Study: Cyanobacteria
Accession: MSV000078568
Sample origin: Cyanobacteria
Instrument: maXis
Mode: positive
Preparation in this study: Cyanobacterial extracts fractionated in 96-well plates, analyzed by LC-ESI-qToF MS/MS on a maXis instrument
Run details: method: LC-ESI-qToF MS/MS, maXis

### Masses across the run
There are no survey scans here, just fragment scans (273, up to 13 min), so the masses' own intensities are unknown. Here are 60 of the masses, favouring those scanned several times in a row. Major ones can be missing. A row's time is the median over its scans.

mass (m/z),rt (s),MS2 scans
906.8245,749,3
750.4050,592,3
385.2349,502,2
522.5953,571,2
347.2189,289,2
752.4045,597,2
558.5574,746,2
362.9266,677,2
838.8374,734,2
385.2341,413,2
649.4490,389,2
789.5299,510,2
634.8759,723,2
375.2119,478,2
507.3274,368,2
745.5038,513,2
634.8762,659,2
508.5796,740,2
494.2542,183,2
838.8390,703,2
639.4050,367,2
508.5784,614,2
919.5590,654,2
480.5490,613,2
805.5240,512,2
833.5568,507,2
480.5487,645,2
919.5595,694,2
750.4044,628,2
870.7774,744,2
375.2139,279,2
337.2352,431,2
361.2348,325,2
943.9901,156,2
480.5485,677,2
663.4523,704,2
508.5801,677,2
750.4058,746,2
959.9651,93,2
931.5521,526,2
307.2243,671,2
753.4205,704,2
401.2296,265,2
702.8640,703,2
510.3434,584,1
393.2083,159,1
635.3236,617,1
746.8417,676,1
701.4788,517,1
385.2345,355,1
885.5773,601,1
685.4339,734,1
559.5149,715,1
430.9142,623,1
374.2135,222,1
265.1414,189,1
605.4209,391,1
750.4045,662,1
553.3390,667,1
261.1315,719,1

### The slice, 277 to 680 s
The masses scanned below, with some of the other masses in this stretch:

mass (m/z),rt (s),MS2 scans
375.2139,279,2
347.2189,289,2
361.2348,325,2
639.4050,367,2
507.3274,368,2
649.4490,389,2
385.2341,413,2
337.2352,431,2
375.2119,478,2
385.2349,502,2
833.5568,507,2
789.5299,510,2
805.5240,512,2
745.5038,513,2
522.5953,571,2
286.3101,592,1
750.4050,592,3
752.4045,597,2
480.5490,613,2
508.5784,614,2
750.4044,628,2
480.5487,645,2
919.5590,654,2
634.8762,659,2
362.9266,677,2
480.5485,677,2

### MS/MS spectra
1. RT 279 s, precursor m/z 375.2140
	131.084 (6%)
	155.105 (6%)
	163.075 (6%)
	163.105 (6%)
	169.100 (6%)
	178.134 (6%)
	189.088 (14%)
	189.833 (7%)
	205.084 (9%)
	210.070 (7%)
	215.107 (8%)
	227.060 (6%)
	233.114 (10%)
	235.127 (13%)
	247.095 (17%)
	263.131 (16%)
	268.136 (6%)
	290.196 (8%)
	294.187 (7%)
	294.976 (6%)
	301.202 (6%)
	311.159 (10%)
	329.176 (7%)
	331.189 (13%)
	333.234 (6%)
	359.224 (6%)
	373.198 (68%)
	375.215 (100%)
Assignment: Tentative composition C20H32NaO5+.

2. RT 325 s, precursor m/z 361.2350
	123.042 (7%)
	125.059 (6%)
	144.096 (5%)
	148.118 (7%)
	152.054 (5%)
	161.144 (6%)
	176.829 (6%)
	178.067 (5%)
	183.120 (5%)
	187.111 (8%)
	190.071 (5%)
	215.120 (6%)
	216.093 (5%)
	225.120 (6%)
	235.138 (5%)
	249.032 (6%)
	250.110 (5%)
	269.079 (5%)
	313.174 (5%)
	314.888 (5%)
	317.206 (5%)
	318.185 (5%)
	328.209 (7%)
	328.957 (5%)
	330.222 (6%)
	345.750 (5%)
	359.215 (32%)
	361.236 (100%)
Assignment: Tentative composition C22H33O4+. A better scan would help confirm this.

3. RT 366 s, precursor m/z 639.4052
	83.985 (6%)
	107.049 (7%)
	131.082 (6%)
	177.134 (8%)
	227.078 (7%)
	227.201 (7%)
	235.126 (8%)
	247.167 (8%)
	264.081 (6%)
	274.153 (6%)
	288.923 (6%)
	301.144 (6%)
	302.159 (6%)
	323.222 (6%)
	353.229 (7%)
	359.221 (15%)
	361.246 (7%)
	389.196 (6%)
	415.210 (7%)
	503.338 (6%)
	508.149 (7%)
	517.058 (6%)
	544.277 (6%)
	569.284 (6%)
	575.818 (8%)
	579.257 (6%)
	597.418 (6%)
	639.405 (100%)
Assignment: Tentative composition C33H60NaO10+. This ion alone may not settle the call.

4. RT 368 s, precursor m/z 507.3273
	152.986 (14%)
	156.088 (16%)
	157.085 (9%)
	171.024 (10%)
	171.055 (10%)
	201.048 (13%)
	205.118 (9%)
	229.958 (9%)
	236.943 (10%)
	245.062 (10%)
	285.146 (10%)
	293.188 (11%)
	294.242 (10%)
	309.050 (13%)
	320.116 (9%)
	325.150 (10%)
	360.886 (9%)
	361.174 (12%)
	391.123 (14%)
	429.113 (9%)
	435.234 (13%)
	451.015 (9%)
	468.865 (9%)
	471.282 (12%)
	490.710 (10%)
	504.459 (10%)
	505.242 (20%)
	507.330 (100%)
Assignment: Tentative composition C29H47O7+. A better scan would help confirm this. Much of the strong signal is not assigned to this ion.

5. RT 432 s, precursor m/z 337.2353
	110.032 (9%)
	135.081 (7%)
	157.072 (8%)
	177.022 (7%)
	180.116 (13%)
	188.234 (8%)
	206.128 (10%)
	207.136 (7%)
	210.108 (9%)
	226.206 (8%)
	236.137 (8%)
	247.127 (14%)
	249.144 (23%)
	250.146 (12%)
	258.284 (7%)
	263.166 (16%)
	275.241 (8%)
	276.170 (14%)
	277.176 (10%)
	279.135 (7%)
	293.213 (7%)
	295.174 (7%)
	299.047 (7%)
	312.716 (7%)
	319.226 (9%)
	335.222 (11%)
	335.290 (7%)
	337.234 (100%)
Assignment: Tentative composition C20H33O4+. A better scan would help confirm this.

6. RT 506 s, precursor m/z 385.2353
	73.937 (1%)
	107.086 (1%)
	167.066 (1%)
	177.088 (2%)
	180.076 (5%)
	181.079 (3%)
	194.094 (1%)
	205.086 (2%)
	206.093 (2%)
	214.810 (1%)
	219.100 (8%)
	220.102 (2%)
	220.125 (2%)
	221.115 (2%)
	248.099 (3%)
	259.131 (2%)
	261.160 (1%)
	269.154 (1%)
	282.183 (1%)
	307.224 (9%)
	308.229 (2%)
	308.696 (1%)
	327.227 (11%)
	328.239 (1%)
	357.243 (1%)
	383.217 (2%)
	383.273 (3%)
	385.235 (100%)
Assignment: Tentative composition C22H34NaO4+. Confidence 0.68.
Assigned peaks: 385.235: precursor | 357.243: C21H34NaO3+ (loss of CO) | 327.227: C20H32NaO2+ (loss of C2H2O2) | 269.154: C16H22NaO2+ (loss of C6H12O2) | 205.086: C12H13O3+ (loss of C10H21NaO) | 177.088: C9H14NaO2+ | 167.066: C7H12NaO3+ | 107.086: C8H11+

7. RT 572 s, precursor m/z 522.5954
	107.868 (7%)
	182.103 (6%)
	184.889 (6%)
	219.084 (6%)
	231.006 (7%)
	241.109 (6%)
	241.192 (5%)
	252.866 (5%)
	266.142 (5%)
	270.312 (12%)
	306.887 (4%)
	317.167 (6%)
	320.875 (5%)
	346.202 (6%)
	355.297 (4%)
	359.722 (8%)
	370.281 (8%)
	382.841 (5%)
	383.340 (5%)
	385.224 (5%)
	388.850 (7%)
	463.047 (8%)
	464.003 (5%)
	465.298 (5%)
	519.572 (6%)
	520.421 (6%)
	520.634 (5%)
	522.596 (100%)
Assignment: Tentative composition C36H76N+. A better scan would help confirm this.

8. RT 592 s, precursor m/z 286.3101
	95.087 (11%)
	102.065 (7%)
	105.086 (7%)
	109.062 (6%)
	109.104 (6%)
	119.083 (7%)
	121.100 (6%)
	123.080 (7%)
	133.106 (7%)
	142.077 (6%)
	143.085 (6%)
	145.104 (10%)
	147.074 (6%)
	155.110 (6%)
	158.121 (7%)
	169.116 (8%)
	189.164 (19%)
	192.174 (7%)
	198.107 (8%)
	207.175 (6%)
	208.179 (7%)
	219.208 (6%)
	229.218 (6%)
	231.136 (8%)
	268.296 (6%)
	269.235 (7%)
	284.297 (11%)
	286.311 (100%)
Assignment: Tentative composition C18H40NO+. A better scan would help confirm this.

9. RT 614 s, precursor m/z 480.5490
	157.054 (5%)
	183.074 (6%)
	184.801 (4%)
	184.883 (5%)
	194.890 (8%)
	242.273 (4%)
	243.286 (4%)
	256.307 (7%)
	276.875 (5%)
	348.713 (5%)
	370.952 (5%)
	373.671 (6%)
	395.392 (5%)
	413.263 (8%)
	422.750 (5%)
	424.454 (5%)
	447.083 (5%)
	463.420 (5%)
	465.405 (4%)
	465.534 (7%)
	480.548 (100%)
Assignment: Tentative composition C33H70N+. A better scan would help confirm this.

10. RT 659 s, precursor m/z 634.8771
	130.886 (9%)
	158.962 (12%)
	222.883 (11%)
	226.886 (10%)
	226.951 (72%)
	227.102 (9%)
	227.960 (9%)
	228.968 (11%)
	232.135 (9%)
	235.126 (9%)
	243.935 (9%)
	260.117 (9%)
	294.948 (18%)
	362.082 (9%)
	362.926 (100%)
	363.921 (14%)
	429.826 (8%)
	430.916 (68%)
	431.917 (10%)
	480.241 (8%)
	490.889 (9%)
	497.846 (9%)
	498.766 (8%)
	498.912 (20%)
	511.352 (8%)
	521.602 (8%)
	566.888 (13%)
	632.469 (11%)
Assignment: Reads as salt cluster ion. A better scan would help confirm this. Confidence 0.78.

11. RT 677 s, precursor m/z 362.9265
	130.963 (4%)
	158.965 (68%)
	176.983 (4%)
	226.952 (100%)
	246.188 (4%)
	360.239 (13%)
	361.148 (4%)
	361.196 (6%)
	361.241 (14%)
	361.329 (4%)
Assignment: Reads as salt cluster ion. Confidence 0.80.

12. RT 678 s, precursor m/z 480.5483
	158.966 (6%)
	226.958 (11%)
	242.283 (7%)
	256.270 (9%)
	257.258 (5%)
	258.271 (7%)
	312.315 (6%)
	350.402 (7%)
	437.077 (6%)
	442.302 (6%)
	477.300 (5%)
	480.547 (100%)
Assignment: Tentative composition C33H70N+. A better scan would help confirm this.

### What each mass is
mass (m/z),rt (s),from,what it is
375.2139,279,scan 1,tentatively C20H32NaO5+
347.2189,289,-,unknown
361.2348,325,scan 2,tentatively C22H33O4+
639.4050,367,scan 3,tentatively C33H60NaO10+
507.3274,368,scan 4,tentatively C29H47O7+ (the spectrum may be mixed)
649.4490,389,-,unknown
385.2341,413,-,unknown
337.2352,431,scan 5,tentatively C20H33O4+
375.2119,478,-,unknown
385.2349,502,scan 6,tentatively C22H34NaO4+
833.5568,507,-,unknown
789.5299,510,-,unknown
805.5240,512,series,"likely a PEG-type polymer or detergent, one of a series 44.026 Da apart in neutral mass"
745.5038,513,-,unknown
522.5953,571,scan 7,tentatively C36H76N+
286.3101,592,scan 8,tentatively C18H40NO+
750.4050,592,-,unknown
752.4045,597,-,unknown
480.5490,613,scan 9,tentatively C33H70N+
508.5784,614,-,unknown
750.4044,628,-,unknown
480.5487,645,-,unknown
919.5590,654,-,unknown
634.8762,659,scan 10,probably a salt cluster ion
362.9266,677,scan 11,probably a salt cluster ion
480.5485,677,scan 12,tentatively C33H70N+